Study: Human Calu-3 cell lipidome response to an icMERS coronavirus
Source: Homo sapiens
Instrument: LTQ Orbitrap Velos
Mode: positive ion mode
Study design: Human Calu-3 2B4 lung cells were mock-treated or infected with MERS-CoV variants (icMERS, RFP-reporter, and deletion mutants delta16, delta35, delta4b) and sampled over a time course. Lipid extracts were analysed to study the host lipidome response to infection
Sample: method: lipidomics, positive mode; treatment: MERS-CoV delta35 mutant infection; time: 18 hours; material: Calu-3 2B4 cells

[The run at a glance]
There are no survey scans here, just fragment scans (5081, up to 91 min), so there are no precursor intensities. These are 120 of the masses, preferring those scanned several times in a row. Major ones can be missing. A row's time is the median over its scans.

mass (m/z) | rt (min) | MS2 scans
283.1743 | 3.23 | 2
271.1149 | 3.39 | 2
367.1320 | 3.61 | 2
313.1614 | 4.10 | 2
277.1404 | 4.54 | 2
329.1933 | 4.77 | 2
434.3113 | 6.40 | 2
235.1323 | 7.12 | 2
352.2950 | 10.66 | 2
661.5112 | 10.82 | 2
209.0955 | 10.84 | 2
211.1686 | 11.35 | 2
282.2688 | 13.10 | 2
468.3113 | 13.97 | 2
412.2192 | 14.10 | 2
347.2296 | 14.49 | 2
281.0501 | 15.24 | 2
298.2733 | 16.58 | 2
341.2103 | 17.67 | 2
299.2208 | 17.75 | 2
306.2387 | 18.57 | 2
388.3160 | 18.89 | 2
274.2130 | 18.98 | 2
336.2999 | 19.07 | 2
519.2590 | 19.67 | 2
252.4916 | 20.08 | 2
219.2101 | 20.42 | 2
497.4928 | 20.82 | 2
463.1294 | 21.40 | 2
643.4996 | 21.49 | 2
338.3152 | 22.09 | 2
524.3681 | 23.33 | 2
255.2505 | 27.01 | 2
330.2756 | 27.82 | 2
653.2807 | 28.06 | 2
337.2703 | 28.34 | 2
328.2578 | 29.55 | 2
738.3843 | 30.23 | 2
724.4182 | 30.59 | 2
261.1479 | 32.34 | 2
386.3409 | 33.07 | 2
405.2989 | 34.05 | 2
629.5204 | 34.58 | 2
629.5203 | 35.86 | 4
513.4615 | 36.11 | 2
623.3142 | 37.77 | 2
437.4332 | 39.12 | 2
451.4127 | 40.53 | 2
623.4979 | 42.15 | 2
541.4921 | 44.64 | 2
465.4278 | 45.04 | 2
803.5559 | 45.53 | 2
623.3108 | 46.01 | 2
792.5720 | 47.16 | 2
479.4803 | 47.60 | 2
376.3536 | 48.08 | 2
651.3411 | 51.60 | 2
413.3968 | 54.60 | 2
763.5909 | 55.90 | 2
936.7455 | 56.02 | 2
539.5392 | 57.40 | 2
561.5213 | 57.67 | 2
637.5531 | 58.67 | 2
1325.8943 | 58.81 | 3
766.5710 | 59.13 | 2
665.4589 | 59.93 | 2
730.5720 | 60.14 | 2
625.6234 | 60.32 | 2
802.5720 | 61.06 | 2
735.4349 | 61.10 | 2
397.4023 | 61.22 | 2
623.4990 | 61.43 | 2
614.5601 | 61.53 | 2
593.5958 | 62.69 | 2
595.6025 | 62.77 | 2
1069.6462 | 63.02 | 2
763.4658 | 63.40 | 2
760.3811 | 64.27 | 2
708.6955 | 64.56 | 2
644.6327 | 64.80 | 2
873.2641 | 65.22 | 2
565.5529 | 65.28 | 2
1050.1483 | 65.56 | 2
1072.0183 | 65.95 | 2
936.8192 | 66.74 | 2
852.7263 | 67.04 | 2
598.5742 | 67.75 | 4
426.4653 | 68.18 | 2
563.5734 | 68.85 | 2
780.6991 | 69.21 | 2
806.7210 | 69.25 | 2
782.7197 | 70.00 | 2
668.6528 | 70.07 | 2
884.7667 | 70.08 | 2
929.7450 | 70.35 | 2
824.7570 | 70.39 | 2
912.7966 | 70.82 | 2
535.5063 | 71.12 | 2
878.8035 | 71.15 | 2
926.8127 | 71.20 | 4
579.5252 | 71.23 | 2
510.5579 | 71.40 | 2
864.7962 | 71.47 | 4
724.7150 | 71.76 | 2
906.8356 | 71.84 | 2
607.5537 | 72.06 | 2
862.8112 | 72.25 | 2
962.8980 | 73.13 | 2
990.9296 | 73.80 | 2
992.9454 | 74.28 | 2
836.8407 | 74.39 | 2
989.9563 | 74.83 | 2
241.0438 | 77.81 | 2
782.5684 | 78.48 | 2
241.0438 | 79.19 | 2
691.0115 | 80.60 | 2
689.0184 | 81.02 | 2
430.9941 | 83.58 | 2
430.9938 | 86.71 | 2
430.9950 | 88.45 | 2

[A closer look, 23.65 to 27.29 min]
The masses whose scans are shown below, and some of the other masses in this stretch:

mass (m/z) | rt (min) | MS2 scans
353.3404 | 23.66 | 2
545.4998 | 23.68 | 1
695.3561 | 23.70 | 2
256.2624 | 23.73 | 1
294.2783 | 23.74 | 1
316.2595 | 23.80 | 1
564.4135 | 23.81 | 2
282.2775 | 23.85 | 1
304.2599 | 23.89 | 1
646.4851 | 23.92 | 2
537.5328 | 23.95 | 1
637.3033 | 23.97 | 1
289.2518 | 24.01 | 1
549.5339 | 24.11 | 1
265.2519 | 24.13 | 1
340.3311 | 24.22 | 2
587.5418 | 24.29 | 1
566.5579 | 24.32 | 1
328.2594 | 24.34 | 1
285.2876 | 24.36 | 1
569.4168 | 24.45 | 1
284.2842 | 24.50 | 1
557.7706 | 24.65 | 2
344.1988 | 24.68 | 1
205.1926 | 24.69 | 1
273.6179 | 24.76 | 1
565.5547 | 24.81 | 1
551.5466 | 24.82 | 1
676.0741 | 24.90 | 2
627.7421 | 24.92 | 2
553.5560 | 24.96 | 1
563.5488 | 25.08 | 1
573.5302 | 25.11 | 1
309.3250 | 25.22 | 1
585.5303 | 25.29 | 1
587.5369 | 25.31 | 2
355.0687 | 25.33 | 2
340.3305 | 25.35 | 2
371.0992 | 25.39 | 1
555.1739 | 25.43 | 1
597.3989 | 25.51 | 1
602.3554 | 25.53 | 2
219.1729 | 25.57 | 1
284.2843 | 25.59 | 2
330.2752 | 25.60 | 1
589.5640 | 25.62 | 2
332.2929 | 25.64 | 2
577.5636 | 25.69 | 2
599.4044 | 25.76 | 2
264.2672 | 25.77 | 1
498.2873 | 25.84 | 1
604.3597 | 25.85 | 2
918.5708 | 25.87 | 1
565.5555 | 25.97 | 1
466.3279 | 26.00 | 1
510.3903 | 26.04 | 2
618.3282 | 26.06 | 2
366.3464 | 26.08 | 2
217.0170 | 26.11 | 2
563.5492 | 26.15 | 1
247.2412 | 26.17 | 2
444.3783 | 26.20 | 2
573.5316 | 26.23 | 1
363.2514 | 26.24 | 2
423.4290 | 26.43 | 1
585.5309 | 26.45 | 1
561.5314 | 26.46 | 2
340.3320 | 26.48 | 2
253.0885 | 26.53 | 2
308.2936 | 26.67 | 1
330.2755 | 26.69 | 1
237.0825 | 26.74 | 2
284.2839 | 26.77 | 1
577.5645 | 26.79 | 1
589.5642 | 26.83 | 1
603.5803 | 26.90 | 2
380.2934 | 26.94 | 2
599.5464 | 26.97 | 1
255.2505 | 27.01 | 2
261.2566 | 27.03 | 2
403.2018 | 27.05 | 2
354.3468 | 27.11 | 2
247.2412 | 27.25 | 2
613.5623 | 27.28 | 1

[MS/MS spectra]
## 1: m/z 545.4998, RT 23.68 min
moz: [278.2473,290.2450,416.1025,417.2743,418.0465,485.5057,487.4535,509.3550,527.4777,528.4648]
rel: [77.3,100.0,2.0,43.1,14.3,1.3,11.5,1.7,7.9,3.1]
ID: Ion C33H66N2NaO2+, likely [M+Na]+ of C33H66N2O2; structure open. This ion alone may not settle the call. (p = 0.75).
Peak assignments: 278.2473 C18H32NO+; 290.2450 C17H33NNaO+

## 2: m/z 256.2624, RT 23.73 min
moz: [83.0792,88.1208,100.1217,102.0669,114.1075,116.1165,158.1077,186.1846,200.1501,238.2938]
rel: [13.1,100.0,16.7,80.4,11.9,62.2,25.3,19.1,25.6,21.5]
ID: Tentative composition C16H34NO+. Some main peaks are unassigned, so the spectrum may be mixed.

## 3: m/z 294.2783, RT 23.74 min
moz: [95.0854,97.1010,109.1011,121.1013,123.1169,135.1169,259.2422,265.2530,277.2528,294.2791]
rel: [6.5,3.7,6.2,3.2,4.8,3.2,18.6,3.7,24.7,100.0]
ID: Probably FA 19:2 amide, C19H35NO, as [M+H]+. (p = 0.76).
Peak assignments: 95.0854 C7H11+; 97.1010 C7H13+; 109.1011 C8H13+; 121.1013 C9H13+; 123.1169 C9H15+; 135.1169 C10H15+; 259.2422 C19H31+; 265.2530 C18H33O+; 277.2528 C19H33O+; 294.2791 precursor

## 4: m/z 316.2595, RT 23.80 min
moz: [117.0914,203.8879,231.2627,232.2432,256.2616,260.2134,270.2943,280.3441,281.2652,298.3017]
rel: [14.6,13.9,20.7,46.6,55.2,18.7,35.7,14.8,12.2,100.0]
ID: Comes out with scan 3, and together they fit one molecule, C19H35NO, as [M+H]+ there and [M+Na]+ here. So this ion is probably C19H35NNaO+.

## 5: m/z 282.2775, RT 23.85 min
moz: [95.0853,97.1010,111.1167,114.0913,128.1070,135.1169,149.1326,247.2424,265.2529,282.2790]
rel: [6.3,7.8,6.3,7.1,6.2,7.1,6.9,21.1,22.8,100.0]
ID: A weak lead: FA 18:1 amide, C18H35NO, [M+H]+. (p = 0.61).
Peak assignments: 95.0853 C7H11+; 97.1010 C7H13+; 111.1167 C8H15+; 114.0913 C6H12NO+; 128.1070 C7H14NO+; 135.1169 C10H15+; 149.1326 C11H17+; 247.2424 C18H31+; 265.2529 C18H33O+; 282.2790 precursor

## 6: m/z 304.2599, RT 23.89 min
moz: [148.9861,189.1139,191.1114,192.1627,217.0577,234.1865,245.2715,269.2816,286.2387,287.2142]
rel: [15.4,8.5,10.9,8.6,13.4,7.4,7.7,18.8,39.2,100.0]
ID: Tentative composition C18H35NNaO+. This ion alone may not settle the call. Some main peaks are unassigned, so the spectrum may be mixed.

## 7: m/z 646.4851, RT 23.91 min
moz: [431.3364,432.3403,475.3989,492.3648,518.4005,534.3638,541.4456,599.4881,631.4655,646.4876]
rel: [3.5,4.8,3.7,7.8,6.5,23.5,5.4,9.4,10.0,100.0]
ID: Ranked ion formulas (unconfirmed): C35H68NO9+ 0.25.

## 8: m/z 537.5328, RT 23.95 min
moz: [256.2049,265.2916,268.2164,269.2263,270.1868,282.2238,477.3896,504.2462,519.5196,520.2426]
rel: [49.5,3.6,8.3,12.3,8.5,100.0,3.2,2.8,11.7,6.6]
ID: Tentative composition C34H69N2O2+. A better scan would help confirm this.

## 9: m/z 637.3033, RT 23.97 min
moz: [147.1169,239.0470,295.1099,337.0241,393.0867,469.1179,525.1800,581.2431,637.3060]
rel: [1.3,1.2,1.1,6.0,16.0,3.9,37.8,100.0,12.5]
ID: Ranked ion formulas (unconfirmed): C29H49O15+ 0.72. Top candidate: [M+H]+ of C29H48O15. Assuming C29H49O15+: fragment formulas: 581.2431 C25H41O15+, 525.1800 C21H33O15+, 393.0867 C11H21O15+. Mass differences fit C4H8 to 581.2431.

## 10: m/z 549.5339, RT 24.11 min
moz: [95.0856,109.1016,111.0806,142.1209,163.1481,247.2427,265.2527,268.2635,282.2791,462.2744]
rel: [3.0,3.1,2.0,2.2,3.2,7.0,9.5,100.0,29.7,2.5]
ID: Precursor ion composition C35H69N2O2+; no structure assigned.
Peak assignments: 247.2427 C18H31+; 265.2527 C18H33O+; 268.2635 C17H34NO+; 282.2791 C18H36NO+

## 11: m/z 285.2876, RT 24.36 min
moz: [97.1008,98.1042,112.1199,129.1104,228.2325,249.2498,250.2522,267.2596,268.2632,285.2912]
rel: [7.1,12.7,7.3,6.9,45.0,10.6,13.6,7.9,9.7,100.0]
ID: Mass differences fit NH3 to 268.2632, H2O + NH3 to 250.2522.

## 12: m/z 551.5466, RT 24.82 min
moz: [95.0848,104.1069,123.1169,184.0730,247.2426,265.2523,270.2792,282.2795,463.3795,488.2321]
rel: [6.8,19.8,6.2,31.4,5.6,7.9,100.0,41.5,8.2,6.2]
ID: By mass alone: 123.1169 C9H15+, 104.1069 C5H14NO+. Commonly read as 104.1069 (choline), though other structures fit.

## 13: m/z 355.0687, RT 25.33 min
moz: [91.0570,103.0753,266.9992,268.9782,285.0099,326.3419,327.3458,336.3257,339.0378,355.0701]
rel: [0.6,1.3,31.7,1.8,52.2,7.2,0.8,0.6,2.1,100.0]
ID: Reads as siloxane background ion. (p = 0.95)

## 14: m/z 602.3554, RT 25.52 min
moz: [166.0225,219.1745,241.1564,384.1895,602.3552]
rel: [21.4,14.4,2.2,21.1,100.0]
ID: [M+Na]+ of C34H49N3O5, probably Cn1c(=O)n(Cc2cc(C(C)(C)C)c(O)c(C(C)(C)C)c2)c(=O)n(Cc2cc(C(C)(C)C)c(O)c(C(C)(C)C)c2)c1=O. (p = 0.77). Likely class: Benzene and substituted derivatives.
Peak assignments: 166.0225 C4H5N3NaO3+; 219.1745 C15H23O+ (piece *Cc1cc(C(C)(C)C)c(O)c(C(C)(C)C)c1); 241.1564 C15H22NaO+; 384.1895 C19H27N3NaO4+; 602.3552 precursor
Ranked candidates for C34H49N3O5 [M+Na]+: Cn1c(=O)n(Cc2cc(C(C)(C)C)c(O)c(C(C)(C)C)c2)c(=O)n(Cc2cc(C(C)(C)C)c(O)c(C(C)(C)C)c2)c1=O: 0.77; other: 0.23

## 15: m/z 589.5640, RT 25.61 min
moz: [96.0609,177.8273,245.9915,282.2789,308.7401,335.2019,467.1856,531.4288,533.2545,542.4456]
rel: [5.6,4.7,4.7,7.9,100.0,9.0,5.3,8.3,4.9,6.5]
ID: Tentative composition C38H73N2O2+. A better scan would help confirm this. Some main peaks are unassigned, so the spectrum may be mixed.

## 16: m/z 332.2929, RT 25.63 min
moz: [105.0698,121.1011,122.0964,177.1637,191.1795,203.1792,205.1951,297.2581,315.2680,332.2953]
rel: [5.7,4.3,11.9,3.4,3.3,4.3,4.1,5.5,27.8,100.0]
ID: A weak lead: FA 22:4 amide, C22H37NO, [M+H]+. (p = 0.67).
Peak assignments: 105.0698 C8H9+; 121.1011 C9H13+; 122.0964 C8H12N+; 177.1637 C13H21+; 191.1795 C14H23+; 203.1792 C15H23+; 205.1951 C15H25+; 297.2581 C22H33+; 315.2680 C22H35O+; 332.2953 precursor

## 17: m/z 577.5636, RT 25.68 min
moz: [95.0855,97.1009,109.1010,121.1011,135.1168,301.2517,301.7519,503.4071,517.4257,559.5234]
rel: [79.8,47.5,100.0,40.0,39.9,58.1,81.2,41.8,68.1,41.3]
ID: By mass alone: 135.1168 C10H15+, 121.1011 C9H13+, 109.1010 C8H13+, 97.1009 C7H13+, 95.0855 C7H11+.

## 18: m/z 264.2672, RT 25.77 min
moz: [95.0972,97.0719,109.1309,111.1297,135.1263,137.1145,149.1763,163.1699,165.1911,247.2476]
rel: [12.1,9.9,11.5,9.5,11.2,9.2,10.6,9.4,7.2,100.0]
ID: Tentative composition C18H34N+. This ion alone may not settle the call. Some main peaks are unassigned, so the spectrum may be mixed.

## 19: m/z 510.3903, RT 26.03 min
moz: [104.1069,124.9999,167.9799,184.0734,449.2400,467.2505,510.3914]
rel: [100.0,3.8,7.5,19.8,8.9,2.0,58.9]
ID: A weak lead: LPC O-18:0, C26H56NO6P, [M+H]+. (p = 0.68).
Peak assignments: 104.1069 C5H14NO+; 184.0734 C5H15NO4P+; 510.3914 precursor

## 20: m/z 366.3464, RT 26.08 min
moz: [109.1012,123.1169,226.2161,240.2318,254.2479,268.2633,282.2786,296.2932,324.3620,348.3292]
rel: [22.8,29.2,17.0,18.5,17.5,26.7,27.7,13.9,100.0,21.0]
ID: By mass alone: 123.1169 C9H15+, 109.1012 C8H13+.

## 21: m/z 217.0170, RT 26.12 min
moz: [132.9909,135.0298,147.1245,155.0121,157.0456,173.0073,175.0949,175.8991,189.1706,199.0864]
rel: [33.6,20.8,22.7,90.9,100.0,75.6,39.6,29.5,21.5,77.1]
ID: Not annotated.

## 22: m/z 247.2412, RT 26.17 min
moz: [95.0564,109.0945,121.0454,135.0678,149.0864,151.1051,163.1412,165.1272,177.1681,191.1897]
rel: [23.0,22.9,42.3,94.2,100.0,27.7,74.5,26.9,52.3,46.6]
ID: Composition C18H31+; not identified further. A better scan would help confirm this. Some main peaks are unassigned, so the spectrum may be mixed.

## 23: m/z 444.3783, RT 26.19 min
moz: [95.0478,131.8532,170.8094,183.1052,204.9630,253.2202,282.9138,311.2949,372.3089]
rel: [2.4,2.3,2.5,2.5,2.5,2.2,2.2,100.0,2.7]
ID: Ranked ion formulas (unconfirmed): C24H50N3O4+ 0.26.

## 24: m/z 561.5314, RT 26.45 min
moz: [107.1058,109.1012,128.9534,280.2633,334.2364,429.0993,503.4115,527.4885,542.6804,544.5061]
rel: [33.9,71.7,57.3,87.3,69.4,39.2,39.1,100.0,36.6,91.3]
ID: Tentative composition C34H70N2NaO2+. This ion alone may not settle the call.

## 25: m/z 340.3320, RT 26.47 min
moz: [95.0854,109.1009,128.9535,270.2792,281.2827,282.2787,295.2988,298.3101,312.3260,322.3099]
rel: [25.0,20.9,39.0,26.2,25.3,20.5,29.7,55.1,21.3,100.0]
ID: By mass alone: 109.1009 C8H13+, 95.0854 C7H11+.

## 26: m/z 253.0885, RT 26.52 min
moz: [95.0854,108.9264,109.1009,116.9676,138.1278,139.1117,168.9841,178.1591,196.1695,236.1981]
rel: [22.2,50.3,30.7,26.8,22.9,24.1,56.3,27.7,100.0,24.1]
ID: By mass alone: 139.1117 C9H15O+, 109.1009 C8H13+, 95.0854 C7H11+.

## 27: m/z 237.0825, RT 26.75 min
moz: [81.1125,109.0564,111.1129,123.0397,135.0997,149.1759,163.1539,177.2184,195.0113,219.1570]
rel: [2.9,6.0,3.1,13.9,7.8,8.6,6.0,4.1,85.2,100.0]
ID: Reads as inorganic or metal-containing ion. A better scan would help confirm this. (p = 0.91)

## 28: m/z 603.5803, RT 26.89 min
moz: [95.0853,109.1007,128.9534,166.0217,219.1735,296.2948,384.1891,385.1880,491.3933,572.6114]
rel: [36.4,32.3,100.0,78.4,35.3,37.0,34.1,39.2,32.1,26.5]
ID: By mass alone: 109.1007 C8H13+, 95.0853 C7H11+.

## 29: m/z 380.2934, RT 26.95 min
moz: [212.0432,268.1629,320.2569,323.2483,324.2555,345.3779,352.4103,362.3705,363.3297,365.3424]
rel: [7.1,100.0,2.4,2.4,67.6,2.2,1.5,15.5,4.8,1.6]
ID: Composition C26H38NO+; not identified further. A better scan would help confirm this. Some main peaks are unassigned, so the spectrum may be mixed.

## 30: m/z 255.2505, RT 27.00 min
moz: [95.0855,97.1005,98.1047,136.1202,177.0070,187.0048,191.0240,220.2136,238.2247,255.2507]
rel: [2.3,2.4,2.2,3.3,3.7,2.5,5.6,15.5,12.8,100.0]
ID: Tentative composition C16H32NO+. The selected precursor is its M+1 isotope peak.

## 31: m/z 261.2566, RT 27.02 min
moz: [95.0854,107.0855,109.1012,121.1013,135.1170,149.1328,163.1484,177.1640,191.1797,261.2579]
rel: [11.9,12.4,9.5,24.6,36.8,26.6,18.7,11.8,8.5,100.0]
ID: Composition C19H33+; not identified further. (p = 1.00).
Peak assignments: 95.0854 C7H11+; 107.0855 C8H11+; 109.1012 C8H13+; 121.1013 C9H13+; 135.1170 C10H15+; 149.1328 C11H17+; 163.1484 C12H19+; 177.1640 C13H21+; 191.1797 C14H23+; 261.2579 precursor

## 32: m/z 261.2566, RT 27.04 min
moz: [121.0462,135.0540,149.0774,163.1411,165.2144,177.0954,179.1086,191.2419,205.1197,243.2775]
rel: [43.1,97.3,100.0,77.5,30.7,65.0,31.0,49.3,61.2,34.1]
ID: Composition C19H33+; not identified further. A better scan would help confirm this. Some main peaks are unassigned, so the spectrum may be mixed.

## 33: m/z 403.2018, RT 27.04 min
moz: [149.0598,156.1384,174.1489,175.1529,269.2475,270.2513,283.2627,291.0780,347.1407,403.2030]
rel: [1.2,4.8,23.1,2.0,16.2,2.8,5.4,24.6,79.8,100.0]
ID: Tentative composition C23H32O4P+. (p = 0.60).
Peak assignments: 291.0780 C15H16O4P+; 347.1407 C19H24O4P+; 403.2030 precursor
Ranked candidates for C23H31O4P [M+H]+: Cc1cc2c(c(C(C)(C)C)c1)OP(=O)(O)Oc1c(cc(C)cc1C(C)(C)C)C2: 0.15; other: 0.85

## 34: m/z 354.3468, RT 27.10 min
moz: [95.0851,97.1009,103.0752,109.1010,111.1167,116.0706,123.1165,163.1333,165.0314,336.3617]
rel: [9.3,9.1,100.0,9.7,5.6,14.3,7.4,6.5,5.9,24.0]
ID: By mass alone: 123.1165 C9H15+, 116.0706 C5H10NO2+, 111.1167 C8H15+, 109.1010 C8H13+, 103.0752 C5H11O2+, 97.1009 C7H13+, 95.0851 C7H11+.

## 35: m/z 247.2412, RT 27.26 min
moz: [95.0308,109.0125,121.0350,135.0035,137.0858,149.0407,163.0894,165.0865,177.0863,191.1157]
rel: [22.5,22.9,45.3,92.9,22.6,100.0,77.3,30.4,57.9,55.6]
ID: Composition C18H31+; not identified further. A better scan would help confirm this. Some main peaks are unassigned, so the spectrum may be mixed.

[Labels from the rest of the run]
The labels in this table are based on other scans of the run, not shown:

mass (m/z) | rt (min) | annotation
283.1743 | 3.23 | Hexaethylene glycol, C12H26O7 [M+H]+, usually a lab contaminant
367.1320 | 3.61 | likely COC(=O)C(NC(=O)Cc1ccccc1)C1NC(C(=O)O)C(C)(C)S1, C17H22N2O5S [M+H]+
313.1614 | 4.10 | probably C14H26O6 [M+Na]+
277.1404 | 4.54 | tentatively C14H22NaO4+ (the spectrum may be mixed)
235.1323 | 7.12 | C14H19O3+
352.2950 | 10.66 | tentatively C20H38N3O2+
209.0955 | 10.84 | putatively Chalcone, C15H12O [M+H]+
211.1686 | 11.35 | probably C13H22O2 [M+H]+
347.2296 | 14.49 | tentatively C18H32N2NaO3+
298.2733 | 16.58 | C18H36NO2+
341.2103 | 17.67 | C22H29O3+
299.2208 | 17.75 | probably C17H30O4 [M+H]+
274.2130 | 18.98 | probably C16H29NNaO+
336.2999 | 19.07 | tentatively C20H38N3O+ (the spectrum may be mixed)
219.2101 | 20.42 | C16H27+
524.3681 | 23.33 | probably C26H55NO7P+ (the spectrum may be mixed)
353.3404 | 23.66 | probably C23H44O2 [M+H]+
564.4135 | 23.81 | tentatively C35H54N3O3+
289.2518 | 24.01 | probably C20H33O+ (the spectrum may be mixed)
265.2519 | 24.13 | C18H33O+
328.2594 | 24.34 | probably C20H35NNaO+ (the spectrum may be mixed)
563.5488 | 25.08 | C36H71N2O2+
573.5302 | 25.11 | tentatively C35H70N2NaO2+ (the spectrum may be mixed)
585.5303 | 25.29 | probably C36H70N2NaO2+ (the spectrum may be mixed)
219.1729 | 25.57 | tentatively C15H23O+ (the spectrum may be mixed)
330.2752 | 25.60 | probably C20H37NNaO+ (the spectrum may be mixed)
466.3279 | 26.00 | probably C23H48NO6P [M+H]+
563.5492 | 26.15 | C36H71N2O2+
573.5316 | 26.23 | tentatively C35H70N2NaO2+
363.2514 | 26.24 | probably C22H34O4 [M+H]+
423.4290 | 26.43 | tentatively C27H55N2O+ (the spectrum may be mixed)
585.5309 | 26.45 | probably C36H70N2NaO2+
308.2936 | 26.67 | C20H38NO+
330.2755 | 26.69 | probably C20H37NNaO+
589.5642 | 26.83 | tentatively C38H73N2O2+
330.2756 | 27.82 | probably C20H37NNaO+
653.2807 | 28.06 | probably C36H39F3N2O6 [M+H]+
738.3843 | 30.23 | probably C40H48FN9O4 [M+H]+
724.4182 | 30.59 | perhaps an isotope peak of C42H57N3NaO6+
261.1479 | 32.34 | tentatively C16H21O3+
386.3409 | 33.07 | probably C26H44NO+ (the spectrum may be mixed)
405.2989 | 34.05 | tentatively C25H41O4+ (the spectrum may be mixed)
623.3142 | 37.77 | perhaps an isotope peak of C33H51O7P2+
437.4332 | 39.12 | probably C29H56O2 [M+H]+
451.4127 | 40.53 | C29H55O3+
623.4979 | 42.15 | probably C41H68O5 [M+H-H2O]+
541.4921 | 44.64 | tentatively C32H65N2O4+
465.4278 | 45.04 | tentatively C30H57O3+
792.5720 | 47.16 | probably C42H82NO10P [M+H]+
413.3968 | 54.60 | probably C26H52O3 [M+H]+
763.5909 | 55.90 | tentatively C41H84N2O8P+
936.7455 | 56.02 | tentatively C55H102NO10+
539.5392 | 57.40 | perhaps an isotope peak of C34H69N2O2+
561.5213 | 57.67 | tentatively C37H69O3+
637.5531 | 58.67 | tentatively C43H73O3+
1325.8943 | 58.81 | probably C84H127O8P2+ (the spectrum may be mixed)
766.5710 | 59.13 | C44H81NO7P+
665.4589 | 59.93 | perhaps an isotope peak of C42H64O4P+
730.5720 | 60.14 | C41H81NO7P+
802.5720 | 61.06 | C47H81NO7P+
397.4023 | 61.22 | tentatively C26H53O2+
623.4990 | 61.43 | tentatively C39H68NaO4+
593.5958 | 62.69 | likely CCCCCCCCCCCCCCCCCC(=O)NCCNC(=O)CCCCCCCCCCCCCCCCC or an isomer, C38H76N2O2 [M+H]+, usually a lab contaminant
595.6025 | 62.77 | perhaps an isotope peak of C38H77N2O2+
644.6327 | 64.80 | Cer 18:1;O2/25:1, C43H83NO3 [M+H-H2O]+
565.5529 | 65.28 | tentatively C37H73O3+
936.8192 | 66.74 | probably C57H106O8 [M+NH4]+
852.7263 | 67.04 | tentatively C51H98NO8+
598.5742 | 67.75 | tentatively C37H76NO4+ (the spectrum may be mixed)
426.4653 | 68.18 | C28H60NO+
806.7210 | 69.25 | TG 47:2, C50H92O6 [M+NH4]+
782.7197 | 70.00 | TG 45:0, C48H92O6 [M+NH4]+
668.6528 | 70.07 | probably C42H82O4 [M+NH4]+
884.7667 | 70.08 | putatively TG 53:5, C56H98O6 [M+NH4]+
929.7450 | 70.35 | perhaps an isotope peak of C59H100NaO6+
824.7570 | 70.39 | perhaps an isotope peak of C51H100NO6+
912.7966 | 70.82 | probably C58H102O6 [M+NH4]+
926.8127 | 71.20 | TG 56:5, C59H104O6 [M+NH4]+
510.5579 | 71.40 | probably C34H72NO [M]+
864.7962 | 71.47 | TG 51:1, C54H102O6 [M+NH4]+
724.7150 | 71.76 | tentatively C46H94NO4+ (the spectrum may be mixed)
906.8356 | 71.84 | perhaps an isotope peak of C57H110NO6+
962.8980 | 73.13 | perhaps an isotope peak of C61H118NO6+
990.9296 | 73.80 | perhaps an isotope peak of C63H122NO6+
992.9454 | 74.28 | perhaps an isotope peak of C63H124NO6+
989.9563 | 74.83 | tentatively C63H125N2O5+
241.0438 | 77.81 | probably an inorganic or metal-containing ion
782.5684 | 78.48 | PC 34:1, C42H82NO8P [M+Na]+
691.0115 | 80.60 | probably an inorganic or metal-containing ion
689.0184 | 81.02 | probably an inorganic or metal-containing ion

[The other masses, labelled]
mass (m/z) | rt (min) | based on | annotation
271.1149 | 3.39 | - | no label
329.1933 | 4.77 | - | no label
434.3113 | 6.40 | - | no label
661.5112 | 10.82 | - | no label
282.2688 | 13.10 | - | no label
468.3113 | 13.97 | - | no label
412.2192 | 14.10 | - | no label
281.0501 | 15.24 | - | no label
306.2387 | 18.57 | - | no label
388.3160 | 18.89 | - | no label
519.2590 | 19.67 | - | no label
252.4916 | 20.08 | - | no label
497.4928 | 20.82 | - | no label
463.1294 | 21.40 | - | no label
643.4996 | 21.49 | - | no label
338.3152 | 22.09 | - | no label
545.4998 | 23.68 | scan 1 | probably C33H66N2O2 [M+Na]+
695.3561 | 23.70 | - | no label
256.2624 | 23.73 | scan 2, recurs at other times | tentatively C16H34NO+ (the spectrum may be mixed) (perhaps background, or a peak's tail)
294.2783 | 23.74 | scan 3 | likely FA 19:2 amide, C19H35NO [M+H]+
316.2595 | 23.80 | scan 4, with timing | probably [M+Na]+ of the molecule that gives 294.2783 (likely FA 19:2 amide)
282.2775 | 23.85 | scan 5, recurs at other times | tentatively FA 18:1 amide, C18H35NO [M+H]+, usually a lab contaminant (perhaps background, or a peak's tail)
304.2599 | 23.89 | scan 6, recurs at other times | tentatively C18H35NNaO+ (the spectrum may be mixed) (perhaps background, or a peak's tail)
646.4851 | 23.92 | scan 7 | no label
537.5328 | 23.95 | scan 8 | tentatively C34H69N2O2+
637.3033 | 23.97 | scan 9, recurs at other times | no label (perhaps background, or a peak's tail)
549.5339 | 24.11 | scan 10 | C35H69N2O2+
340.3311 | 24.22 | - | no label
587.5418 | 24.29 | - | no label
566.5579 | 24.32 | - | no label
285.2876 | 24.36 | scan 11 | no label
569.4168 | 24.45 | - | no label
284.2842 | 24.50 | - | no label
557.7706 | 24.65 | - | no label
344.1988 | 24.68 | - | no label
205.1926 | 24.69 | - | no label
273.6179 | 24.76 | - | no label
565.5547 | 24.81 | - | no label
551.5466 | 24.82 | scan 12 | no label
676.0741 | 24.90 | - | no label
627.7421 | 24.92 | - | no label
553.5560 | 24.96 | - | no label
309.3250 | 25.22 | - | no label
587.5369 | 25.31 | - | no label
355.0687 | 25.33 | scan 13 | probably a siloxane background ion
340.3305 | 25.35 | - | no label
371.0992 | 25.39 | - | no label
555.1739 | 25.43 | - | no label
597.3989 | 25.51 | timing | probably [M+NH4]+ of the molecule that gives 602.3554 (C34H49N3O5), usually a lab contaminant
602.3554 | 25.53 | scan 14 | likely Cn1c(=O)n(Cc2cc(C(C)(C)C)c(O)c(C(C)(C)C)c2)c(=O)n(Cc2cc(C(C)(C)C)c(O)c(C(C)(C)C)c2)c1=O, C34H49N3O5 [M+Na]+, usually a lab contaminant
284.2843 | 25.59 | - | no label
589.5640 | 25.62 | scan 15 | tentatively C38H73N2O2+ (the spectrum may be mixed)
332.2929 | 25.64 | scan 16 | tentatively FA 22:4 amide, C22H37NO [M+H]+
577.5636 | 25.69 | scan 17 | no label
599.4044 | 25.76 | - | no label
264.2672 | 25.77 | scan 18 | tentatively C18H34N+ (the spectrum may be mixed)
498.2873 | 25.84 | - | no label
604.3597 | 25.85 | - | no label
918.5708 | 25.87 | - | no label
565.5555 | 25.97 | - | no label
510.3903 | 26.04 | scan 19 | tentatively LPC O-18:0, C26H56NO6P [M+H]+
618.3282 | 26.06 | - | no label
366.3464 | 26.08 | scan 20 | no label
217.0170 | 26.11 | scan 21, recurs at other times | no label (perhaps background, or a peak's tail)
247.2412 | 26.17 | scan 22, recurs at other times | probably C18H31+ (the spectrum may be mixed) (perhaps background, or a peak's tail)
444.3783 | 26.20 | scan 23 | no label
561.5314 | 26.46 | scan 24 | tentatively C34H70N2NaO2+
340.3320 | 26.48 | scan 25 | no label
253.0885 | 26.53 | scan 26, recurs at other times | no label (perhaps background, or a peak's tail)
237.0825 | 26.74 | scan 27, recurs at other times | probably an inorganic or metal-containing ion (perhaps background, or a peak's tail)
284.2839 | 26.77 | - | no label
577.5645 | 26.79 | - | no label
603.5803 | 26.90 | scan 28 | no label
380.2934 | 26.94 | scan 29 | probably C26H38NO+ (the spectrum may be mixed)
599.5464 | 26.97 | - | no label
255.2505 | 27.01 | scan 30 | perhaps an isotope peak of C16H32NO+
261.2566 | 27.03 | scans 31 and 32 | C19H33+
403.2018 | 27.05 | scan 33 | tentatively C23H32O4P+
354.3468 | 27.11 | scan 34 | no label
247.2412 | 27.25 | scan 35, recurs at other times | probably C18H31+ (the spectrum may be mixed) (perhaps background, or a peak's tail)
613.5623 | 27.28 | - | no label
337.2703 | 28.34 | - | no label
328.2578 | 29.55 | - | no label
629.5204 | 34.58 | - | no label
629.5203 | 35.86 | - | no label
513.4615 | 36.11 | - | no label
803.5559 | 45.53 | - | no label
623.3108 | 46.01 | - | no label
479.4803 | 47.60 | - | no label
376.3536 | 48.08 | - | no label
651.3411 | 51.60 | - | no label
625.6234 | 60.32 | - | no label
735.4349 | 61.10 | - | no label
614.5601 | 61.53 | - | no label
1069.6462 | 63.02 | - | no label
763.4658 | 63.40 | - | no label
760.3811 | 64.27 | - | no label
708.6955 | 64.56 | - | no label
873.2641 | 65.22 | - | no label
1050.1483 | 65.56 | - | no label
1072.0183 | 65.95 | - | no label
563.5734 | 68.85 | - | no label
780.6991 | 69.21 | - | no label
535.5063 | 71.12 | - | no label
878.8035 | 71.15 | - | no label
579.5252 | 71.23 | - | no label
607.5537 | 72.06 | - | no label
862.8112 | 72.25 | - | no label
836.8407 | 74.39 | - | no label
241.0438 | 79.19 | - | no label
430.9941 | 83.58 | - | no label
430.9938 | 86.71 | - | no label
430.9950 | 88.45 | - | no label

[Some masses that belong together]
- At 23.74 min, 2 masses probably come from one molecule, likely FA 19:2 amide (C19H35NO): 294.2783 [M+H]+ and 316.2595 [M+Na]+.
- At 25.53 min, 2 masses probably come from one molecule, likely Cn1c(=O)n(Cc2cc(C(C)(C)C)c(O)c(C(C)(C)C)c2)c(=O)n(Cc2cc(C(C)(C)C)c(O)c(C(C)(C)C)c2)c1=O (C34H49N3O5), usually a lab contaminant: 602.3554 [M+Na]+ and 597.3989 [M+NH4]+.